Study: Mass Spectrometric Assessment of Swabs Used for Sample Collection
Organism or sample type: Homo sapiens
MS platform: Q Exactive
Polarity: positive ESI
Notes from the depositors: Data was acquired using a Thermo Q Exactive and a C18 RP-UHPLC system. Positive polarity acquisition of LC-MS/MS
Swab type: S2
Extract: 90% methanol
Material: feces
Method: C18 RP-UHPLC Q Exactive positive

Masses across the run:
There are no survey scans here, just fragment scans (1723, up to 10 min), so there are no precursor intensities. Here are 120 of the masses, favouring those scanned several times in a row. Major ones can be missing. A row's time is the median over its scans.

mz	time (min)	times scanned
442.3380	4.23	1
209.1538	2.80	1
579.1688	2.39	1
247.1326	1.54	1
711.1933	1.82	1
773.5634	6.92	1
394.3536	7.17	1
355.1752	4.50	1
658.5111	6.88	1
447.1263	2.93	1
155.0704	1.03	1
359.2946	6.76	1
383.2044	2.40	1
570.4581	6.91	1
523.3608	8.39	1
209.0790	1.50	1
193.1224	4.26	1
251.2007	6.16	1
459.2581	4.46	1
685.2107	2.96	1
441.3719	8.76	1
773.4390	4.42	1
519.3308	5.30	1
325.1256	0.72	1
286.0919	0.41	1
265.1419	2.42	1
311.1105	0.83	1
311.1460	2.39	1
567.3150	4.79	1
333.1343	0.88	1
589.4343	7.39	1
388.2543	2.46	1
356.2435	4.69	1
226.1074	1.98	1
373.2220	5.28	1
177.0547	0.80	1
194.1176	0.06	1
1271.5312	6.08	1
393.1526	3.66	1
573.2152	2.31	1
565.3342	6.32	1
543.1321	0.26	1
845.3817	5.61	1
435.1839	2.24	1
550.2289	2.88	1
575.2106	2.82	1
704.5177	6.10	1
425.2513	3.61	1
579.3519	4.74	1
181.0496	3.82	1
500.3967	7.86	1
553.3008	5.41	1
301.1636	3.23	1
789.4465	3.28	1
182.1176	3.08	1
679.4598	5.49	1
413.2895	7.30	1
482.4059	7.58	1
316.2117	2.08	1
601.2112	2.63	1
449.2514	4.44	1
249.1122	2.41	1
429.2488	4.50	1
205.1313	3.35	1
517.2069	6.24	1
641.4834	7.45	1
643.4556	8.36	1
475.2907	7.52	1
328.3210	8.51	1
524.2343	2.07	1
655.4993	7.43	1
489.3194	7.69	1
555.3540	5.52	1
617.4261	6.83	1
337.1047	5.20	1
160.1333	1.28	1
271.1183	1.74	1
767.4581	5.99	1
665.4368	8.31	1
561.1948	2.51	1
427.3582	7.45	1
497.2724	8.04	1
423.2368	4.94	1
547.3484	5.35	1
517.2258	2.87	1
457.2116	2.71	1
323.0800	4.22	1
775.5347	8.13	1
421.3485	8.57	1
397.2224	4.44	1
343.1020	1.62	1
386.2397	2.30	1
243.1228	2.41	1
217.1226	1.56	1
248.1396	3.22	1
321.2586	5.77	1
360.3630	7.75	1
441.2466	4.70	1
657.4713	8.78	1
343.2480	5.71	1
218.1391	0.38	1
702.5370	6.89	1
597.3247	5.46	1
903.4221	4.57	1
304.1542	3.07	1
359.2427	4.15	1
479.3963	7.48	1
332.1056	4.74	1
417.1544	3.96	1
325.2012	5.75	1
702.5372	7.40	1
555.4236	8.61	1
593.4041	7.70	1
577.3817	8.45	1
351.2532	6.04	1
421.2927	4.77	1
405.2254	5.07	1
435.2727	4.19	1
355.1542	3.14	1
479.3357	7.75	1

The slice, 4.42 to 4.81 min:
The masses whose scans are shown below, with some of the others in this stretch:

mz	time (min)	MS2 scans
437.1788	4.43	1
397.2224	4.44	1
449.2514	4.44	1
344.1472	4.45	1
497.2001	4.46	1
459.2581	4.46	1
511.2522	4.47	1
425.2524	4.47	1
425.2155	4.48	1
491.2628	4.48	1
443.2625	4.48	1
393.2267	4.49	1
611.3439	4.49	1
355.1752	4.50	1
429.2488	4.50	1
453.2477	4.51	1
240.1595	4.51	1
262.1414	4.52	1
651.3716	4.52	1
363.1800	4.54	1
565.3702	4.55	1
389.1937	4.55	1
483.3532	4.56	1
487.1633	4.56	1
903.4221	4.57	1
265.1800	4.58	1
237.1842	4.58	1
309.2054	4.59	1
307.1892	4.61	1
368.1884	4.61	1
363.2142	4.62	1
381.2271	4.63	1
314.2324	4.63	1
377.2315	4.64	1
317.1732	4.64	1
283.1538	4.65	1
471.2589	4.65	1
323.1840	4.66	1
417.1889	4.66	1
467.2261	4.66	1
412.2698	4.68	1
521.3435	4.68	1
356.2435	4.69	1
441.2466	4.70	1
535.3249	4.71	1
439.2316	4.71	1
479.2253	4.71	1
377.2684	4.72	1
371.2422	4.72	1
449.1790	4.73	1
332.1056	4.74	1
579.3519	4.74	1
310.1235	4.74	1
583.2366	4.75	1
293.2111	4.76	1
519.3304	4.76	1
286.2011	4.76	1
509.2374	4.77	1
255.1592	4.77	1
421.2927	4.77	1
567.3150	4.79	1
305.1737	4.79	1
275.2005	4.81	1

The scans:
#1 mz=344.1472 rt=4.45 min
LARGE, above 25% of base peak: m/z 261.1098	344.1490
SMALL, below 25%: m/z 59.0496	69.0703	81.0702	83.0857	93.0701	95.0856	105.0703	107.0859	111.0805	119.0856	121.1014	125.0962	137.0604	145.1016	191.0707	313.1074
Ranked ion formulas (unconfirmed): C12H27NO8P+, score 0.75. If C12H27NO8P+: assigned product ions: 261.1098 C8H22O7P+, 191.0707 C11H11O3+, 145.1016 C11H13+, 137.0604 C8H9O2+, 125.0962 C8H13O+, 121.1014 C9H13+, 119.0856 C9H11+, 111.0805 C7H11O+, 107.0859 C8H11+, 105.0703 C8H9+, 95.0856 C7H11+, 93.0701 C7H9+, 83.0857 C6H11+, 81.0702 C6H9+, 69.0703 C5H9+, 59.0496 C3H7O+. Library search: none.

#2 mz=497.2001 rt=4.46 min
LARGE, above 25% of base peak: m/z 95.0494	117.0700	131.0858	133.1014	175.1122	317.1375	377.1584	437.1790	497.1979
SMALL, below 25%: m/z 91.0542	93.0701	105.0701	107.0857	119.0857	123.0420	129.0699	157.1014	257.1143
C22H34NaO11+; most likely C22H34O11 as [M+Na]+. No structure assigned.
Peak formulas, by exact mass:
  91.0542: C7H7+
  93.0701: C7H9+
  95.0494: C6H7O+
  105.0701: C8H9+
  107.0857: C8H11+
  117.0700: C9H9+
  119.0857: C9H11+
  123.0420: C5H8NaO2+
  129.0699: C10H9+
  131.0858: C10H11+
  133.1014: C10H13+
  157.1014: C12H13+
  175.1122: C12H15O+
  257.1143: C14H18NaO3+
  317.1375: C16H22NaO5+
  377.1584: C18H26NaO7+
  437.1790: C20H30NaO9+ (loss of C2H4O2)
  497.1979: C22H34NaO11+ (precursor)

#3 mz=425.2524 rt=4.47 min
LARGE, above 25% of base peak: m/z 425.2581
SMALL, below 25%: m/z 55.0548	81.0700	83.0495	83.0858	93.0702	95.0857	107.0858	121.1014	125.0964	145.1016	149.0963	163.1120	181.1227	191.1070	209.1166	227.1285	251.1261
Tentative composition C23H37O7+. This ion alone may not settle the call.
Peak formulas, by exact mass:
  55.0548: C4H7+
  81.0700: C6H9+
  83.0495: C5H7O+
  83.0858: C6H11+
  93.0702: C7H9+
  95.0857: C7H11+
  107.0858: C8H11+
  121.1014: C9H13+
  125.0964: C8H13O+
  145.1016: C11H13+
  149.0963: C10H13O+
  163.1120: C11H15O+
  181.1227: C11H17O2+
  191.1070: C12H15O2+
  209.1166: C12H17O3+
  227.1285: C12H19O4+
  425.2581: C23H37O7+ (precursor)

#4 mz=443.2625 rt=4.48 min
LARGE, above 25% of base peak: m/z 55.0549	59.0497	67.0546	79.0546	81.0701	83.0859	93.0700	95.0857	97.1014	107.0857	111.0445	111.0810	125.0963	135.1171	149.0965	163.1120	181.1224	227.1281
Ion formula C23H39O8+; adduct and structure open.
Peak formulas, by exact mass:
  55.0549: C4H7+
  59.0497: C3H7O+
  67.0546: C5H7+
  79.0546: C6H7+
  81.0701: C6H9+
  83.0859: C6H11+
  93.0700: C7H9+
  95.0857: C7H11+
  97.1014: C7H13+
  107.0857: C8H11+
  111.0445: C6H7O2+
  111.0810: C7H11O+
  125.0963: C8H13O+
  135.1171: C10H15+
  149.0965: C10H13O+
  163.1120: C11H15O+
  181.1224: C11H17O2+
  227.1281: C12H19O4+

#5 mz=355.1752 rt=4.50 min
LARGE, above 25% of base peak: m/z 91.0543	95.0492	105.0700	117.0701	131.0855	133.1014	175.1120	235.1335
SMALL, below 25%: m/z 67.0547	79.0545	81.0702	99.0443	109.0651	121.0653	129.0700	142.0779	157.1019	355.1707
C18H27O7+; most likely C18H26O7 as [M+H]+. No structure assigned.
Peak formulas, by exact mass:
  67.0547: C5H7+
  79.0545: C6H7+
  81.0702: C6H9+
  91.0543: C7H7+
  95.0492: C6H7O+
  99.0443: C5H7O2+
  105.0700: C8H9+
  109.0651: C7H9O+
  117.0701: C9H9+
  121.0653: C8H9O+
  129.0700: C10H9+
  131.0855: C10H11+
  133.1014: C10H13+
  142.0779: C11H10+•
  157.1019: C12H13+
  175.1120: C12H15O+
  235.1335: C14H19O3+

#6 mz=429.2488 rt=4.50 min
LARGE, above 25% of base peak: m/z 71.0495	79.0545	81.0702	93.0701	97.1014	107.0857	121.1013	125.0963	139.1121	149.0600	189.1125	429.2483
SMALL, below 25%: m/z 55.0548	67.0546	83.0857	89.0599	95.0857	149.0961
C22H37O8+; most likely C22H36O8 as [M+H]+. No structure assigned.
Peak formulas, by exact mass:
  55.0548: C4H7+
  67.0546: C5H7+
  71.0495: C4H7O+
  79.0545: C6H7+
  81.0702: C6H9+
  83.0857: C6H11+
  89.0599: C4H9O2+
  93.0701: C7H9+
  95.0857: C7H11+
  97.1014: C7H13+
  107.0857: C8H11+
  121.1013: C9H13+
  125.0963: C8H13O+
  139.1121: C9H15O+
  149.0600: C9H9O2+
  149.0961: C10H13O+
  189.1125: C9H17O4+
  429.2483: C22H37O8+ (precursor)

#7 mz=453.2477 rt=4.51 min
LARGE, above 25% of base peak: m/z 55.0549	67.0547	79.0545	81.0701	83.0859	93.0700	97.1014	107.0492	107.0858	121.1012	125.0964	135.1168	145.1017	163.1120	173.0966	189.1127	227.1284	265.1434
Tentative composition C24H37O8+. This ion alone may not settle the call.
Peak formulas, by exact mass:
  55.0549: C4H7+
  67.0547: C5H7+
  79.0545: C6H7+
  81.0701: C6H9+
  83.0859: C6H11+
  93.0700: C7H9+
  97.1014: C7H13+
  107.0492: C7H7O+
  107.0858: C8H11+
  121.1012: C9H13+
  125.0964: C8H13O+
  135.1168: C10H15+
  145.1017: C11H13+
  163.1120: C11H15O+
  173.0966: C12H13O+
  189.1127: C9H17O4+
  227.1284: C12H19O4+
  265.1434: C15H21O4+

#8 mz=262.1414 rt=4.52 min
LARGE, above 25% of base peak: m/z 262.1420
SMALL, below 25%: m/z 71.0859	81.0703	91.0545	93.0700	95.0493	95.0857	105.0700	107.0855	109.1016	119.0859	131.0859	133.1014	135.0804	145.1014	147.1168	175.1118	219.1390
Ion formula C13H21NNaO3+; adduct and structure open. This ion alone may not settle the call.
Peak formulas, by exact mass:
  71.0859: C5H11+
  81.0703: C6H9+
  91.0545: C7H7+
  93.0700: C7H9+
  95.0493: C6H7O+
  95.0857: C7H11+
  105.0700: C8H9+
  107.0855: C8H11+
  109.1016: C8H13+
  119.0859: C9H11+
  131.0859: C10H11+
  133.1014: C10H13+
  135.0804: C9H11O+
  145.1014: C11H13+
  147.1168: C11H15+
  175.1118: C12H15O+
  262.1420: C13H21NNaO3+ (precursor)

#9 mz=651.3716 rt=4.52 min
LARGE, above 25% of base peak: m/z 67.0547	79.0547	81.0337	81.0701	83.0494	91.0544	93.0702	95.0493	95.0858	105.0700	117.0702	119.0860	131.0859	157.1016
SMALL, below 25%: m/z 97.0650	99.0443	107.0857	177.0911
Low-mass fragments fit 157.1016 C12H13+, 131.0859 C10H11+, 119.0860 C9H11+, 117.0702 C9H9+, 107.0857 C8H11+, 105.0700 C8H9+, 99.0443 C5H7O2+, 97.0650 C6H9O+, 95.0858 C7H11+, 95.0493 C6H7O+, 93.0702 C7H9+, 91.0544 C7H7+, 83.0494 C5H7O+, 81.0701 C6H9+, 81.0337 C5H5O+, 79.0547 C6H7+, 67.0547 C5H7+. Possible markers: 91.0544 (benzyl or tropylium). Ranked ion formulas (unconfirmed): C35H55O11+, score 0.16. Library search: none.

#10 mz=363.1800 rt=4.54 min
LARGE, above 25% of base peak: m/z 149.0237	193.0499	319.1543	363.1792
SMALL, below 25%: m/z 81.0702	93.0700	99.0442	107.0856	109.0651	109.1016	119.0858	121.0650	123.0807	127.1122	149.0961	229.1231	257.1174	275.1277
Ion formula C20H27O6+; adduct and structure open.
Peak formulas, by exact mass:
  81.0702: C6H9+
  93.0700: C7H9+
  99.0442: C5H7O2+
  107.0856: C8H11+
  109.0651: C7H9O+
  109.1016: C8H13+
  119.0858: C9H11+
  121.0650: C8H9O+
  123.0807: C8H11O+
  127.1122: C8H15O+
  149.0237: C8H5O3+
  149.0961: C10H13O+
  193.0499: C10H9O4+
  229.1231: C15H17O2+
  257.1174: C16H17O3+
  275.1277: C16H19O4+ (loss of C4H8O2)
  319.1543: C18H23O5+ (loss of C2H4O)
  363.1792: C20H27O6+ (precursor)

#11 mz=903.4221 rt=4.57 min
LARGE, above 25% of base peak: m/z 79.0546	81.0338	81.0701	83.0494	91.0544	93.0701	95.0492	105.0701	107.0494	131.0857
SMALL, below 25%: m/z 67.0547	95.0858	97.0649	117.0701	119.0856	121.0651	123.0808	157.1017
Low-mass fragments fit 157.1017 C12H13+, 131.0857 C10H11+, 123.0808 C8H11O+, 121.0651 C8H9O+, 119.0856 C9H11+, 117.0701 C9H9+, 107.0494 C7H7O+, 105.0701 C8H9+, 97.0649 C6H9O+, 95.0858 C7H11+, 95.0492 C6H7O+, 93.0701 C7H9+, 91.0544 C7H7+, 83.0494 C5H7O+, 81.0701 C6H9+, 81.0338 C5H5O+, 79.0546 C6H7+, 67.0547 C5H7+. Possible markers: 91.0544 (benzyl or tropylium). No confident formula. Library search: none.

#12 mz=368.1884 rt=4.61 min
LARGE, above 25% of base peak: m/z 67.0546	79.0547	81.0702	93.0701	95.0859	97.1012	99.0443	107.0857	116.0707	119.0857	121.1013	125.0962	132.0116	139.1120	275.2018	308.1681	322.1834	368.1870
Tentative composition C19H30NO4S+.
Peak formulas, by exact mass:
  67.0546: C5H7+
  79.0547: C6H7+
  81.0702: C6H9+
  93.0701: C7H9+
  95.0859: C7H11+
  97.1012: C7H13+
  99.0443: C5H7O2+
  107.0857: C8H11+
  116.0707: C5H10NO2+
  119.0857: C9H11+
  121.1013: C9H13+
  125.0962: C8H13O+
  132.0116: C4H6NO2S+
  139.1120: C9H15O+
  275.2018: C18H27O2+ (loss of CH3NO2S)
  308.1681: C17H26NO2S+ (loss of C2H4O2)
  322.1834: C18H28NO2S+ (loss of CH2O2)
  368.1870: C19H30NO4S+ (precursor)

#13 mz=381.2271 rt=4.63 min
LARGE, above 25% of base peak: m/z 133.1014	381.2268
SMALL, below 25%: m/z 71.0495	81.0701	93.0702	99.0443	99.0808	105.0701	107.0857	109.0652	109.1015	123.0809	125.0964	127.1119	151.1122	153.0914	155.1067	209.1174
Tentative composition C21H33O6+.
Peak formulas, by exact mass:
  71.0495: C4H7O+
  81.0701: C6H9+
  93.0702: C7H9+
  99.0443: C5H7O2+
  99.0808: C6H11O+
  105.0701: C8H9+
  107.0857: C8H11+
  109.0652: C7H9O+
  109.1015: C8H13+
  123.0809: C8H11O+
  125.0964: C8H13O+
  127.1119: C8H15O+
  133.1014: C10H13+
  151.1122: C10H15O+
  153.0914: C9H13O2+
  155.1067: C9H15O2+
  209.1174: C12H17O3+
  381.2268: C21H33O6+ (precursor)

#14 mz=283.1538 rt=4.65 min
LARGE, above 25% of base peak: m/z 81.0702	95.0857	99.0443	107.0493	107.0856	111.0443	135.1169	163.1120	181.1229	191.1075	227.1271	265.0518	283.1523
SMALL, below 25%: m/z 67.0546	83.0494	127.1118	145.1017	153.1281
Low-mass fragments fit 163.1120 C11H15O+, 153.1281 C10H17O+, 145.1017 C11H13+, 135.1169 C10H15+, 127.1118 C8H15O+, 111.0443 C6H7O2+, 107.0856 C8H11+, 107.0493 C7H7O+, 99.0443 C5H7O2+, 95.0857 C7H11+, 83.0494 C5H7O+, 81.0702 C6H9+, 67.0546 C5H7+. No confident formula. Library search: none.

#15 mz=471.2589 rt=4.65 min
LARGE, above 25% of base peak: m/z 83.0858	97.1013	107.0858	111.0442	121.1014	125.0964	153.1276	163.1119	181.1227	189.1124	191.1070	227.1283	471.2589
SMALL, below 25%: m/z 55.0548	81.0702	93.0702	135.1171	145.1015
Ion formula C24H39O9+; adduct and structure open.
Peak formulas, by exact mass:
  55.0548: C4H7+
  81.0702: C6H9+
  83.0858: C6H11+
  93.0702: C7H9+
  97.1013: C7H13+
  107.0858: C8H11+
  111.0442: C6H7O2+
  121.1014: C9H13+
  125.0964: C8H13O+
  135.1171: C10H15+
  145.1015: C11H13+
  153.1276: C10H17O+
  163.1119: C11H15O+
  181.1227: C11H17O2+
  189.1124: C9H17O4+
  191.1070: C12H15O2+
  227.1283: C12H19O4+
  471.2589: C24H39O9+ (precursor)

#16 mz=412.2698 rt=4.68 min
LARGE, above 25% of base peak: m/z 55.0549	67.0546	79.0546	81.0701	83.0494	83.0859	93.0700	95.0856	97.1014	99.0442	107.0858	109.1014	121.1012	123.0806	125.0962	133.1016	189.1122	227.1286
Tentative composition C22H38NO6+.
Peak formulas, by exact mass:
  55.0549: C4H7+
  67.0546: C5H7+
  79.0546: C6H7+
  81.0701: C6H9+
  83.0494: C5H7O+
  83.0859: C6H11+
  93.0700: C7H9+
  95.0856: C7H11+
  97.1014: C7H13+
  99.0442: C5H7O2+
  107.0858: C8H11+
  109.1014: C8H13+
  121.1012: C9H13+
  123.0806: C8H11O+
  125.0962: C8H13O+
  133.1016: C10H13+
  189.1122: C9H17O4+
  227.1286: C12H19O4+

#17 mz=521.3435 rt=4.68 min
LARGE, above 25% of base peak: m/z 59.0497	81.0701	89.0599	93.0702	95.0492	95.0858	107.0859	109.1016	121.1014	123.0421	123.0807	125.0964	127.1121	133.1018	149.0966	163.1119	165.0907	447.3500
Low-mass fragments fit 163.1119 C11H15O+, 149.0966 C10H13O+, 133.1018 C10H13+, 127.1121 C8H15O+, 125.0964 C8H13O+, 123.0807 C8H11O+, 121.1014 C9H13+, 109.1016 C8H13+, 107.0859 C8H11+, 95.0858 C7H11+, 95.0492 C6H7O+, 93.0702 C7H9+, 89.0599 C4H9O2+, 81.0701 C6H9+, 59.0497 C3H7O+. Possible markers: 89.0599 (polyethylene glycol unit). No confident formula. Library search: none.

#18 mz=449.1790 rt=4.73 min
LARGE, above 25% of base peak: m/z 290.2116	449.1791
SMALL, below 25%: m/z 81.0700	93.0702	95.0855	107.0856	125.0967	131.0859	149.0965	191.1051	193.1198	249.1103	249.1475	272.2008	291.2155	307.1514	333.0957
Tentative composition C21H30NaO9+. A better scan would help confirm this.

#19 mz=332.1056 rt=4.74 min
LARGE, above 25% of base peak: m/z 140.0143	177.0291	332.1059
Tentative composition C12H24NNaO4PS+.
Peak formulas, by exact mass:
  177.0291: C4H11NaO4P+
  332.1059: C12H24NNaO4PS+ (precursor)

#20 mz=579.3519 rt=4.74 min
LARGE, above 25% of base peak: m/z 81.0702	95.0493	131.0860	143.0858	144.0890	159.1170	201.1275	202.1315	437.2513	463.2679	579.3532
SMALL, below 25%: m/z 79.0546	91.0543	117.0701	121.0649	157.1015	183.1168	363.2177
Low-mass fragments fit 159.1170 C12H15+, 157.1015 C12H13+, 143.0858 C11H11+, 131.0860 C10H11+, 121.0649 C8H9O+, 117.0701 C9H9+, 95.0493 C6H7O+, 91.0543 C7H7+, 81.0702 C6H9+, 79.0546 C6H7+. Possible markers: 91.0543 (benzyl or tropylium). No confident formula. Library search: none.

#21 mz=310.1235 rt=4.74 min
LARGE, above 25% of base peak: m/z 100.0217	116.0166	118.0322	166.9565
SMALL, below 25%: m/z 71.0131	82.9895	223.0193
Tentative composition C12H25NO4PS+.
Possible structures for C12H24NO4PS [M+H]+ (probability):
  0.13 CCCCOP(=O)(OCCCC)SC=CC(=O)NC (in silico)
  0.87 none of these
Peak formulas, by exact mass:
  82.9895: H4O3P+
  100.0217: C4H6NS+
  116.0166: C4H6NOS+
  118.0322: C4H8NOS+
  166.9565: C3H4O4PS+
  223.0193: C7H12O4PS+ (loss of C5H13N)

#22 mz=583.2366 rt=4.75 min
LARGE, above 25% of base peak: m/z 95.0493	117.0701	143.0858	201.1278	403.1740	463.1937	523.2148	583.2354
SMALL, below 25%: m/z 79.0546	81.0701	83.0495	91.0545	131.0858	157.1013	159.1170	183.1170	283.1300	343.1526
Tentative composition C26H40NaO13+.
Peak formulas, by exact mass:
  79.0546: C6H7+
  81.0701: C6H9+
  83.0495: C5H7O+
  91.0545: C7H7+
  95.0493: C6H7O+
  117.0701: C9H9+
  131.0858: C10H11+
  143.0858: C11H11+
  157.1013: C12H13+
  159.1170: C12H15+
  183.1170: C14H15+
  201.1278: C14H17O+
  283.1300: C16H20NaO3+
  343.1526: C18H24NaO5+
  403.1740: C20H28NaO7+
  463.1937: C22H32NaO9+
  523.2148: C24H36NaO11+ (loss of C2H4O2)
  583.2354: C26H40NaO13+ (precursor)

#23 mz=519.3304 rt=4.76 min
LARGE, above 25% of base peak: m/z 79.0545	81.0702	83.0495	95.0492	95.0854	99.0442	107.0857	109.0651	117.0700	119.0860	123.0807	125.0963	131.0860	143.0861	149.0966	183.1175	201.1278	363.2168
Tentative composition C30H47O7+. A better scan would help confirm this.
Possible structures for C30H46O7 [M+H]+ (probability):
  0.11 Cucurbitacin F, CC(C)(O)C=CC(=O)C(C)(O)C1C(O)CC2(C)C3CC=C4C(CC(O)C(O)C4(C)C)C3(C)C(=O)CC12C
  0.89 none of these
Peak formulas, by exact mass:
  79.0545: C6H7+
  81.0702: C6H9+
  83.0495: C5H7O+
  95.0492: C6H7O+
  95.0854: C7H11+
  99.0442: C5H7O2+
  107.0857: C8H11+
  109.0651: C7H9O+
  117.0700: C9H9+
  119.0860: C9H11+
  123.0807: C8H11O+
  125.0963: C8H13O+
  131.0860: C10H11+
  143.0861: C11H11+
  149.0966: C10H13O+
  183.1175: C14H15+
  201.1278: C14H17O+
  363.2168: C21H31O5+

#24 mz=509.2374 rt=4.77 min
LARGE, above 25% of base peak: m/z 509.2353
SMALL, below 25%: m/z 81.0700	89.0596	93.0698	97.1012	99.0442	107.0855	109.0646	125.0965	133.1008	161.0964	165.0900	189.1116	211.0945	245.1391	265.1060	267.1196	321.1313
Low-mass fragments fit 133.1008 C10H13+, 125.0965 C8H13O+, 107.0855 C8H11+, 99.0442 C5H7O2+, 97.1012 C7H13+, 93.0698 C7H9+, 89.0596 C4H9O2+, 81.0700 C6H9+. Possible markers: 89.0596 (polyethylene glycol unit). No confident formula. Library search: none.

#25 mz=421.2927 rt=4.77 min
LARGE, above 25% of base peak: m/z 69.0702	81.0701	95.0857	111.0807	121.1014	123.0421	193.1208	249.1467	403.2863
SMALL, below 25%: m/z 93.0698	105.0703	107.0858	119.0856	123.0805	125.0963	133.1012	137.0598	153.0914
Low-mass fragments fit 133.1012 C10H13+, 125.0963 C8H13O+, 123.0805 C8H11O+, 121.1014 C9H13+, 119.0856 C9H11+, 111.0807 C7H11O+, 107.0858 C8H11+, 105.0703 C8H9+, 95.0857 C7H11+, 93.0698 C7H9+, 81.0701 C6H9+, 69.0702 C5H9+. No confident formula. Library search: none.

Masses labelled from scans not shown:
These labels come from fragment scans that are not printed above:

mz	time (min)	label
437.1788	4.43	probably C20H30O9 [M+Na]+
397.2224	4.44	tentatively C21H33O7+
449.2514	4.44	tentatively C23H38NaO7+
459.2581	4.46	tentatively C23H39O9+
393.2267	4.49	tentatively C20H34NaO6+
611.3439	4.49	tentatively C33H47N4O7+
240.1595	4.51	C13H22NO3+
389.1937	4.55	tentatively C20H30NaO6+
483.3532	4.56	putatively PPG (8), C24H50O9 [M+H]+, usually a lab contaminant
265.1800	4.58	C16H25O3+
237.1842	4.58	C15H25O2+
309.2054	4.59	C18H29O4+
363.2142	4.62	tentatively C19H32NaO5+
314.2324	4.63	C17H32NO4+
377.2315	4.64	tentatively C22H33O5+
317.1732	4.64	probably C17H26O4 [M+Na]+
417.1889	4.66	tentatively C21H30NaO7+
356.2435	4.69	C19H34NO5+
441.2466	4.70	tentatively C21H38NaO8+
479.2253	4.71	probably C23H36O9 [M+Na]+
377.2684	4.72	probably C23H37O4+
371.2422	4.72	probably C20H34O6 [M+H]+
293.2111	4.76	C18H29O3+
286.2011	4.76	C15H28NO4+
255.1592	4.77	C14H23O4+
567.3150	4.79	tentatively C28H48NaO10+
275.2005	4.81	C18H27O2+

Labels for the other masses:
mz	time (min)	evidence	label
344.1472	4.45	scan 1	unknown
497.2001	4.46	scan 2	probably C22H34O11 [M+Na]+
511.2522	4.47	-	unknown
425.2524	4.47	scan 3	tentatively C23H37O7+
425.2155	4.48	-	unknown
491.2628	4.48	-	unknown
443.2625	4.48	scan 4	C23H39O8+
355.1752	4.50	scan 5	probably C18H26O7 [M+H]+
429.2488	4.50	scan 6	probably C22H36O8 [M+H]+
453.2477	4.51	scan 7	tentatively C24H37O8+
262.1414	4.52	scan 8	probably C13H21NNaO3+
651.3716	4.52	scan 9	unknown
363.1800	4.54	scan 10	C20H27O6+
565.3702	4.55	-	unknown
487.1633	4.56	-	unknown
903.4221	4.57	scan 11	unknown
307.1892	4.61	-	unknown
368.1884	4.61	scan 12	tentatively C19H30NO4S+
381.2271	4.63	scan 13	tentatively C21H33O6+
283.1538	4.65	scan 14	unknown
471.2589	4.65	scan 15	C24H39O9+
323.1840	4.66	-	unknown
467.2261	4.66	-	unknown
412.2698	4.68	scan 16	tentatively C22H38NO6+
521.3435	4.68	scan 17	unknown
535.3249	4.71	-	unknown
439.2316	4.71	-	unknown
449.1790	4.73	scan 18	tentatively C21H30NaO9+
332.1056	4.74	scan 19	tentatively C12H24NNaO4PS+
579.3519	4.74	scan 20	unknown
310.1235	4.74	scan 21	tentatively C12H25NO4PS+
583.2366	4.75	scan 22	tentatively C26H40NaO13+
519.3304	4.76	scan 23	tentatively C30H47O7+
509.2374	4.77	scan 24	unknown
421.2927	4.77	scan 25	unknown
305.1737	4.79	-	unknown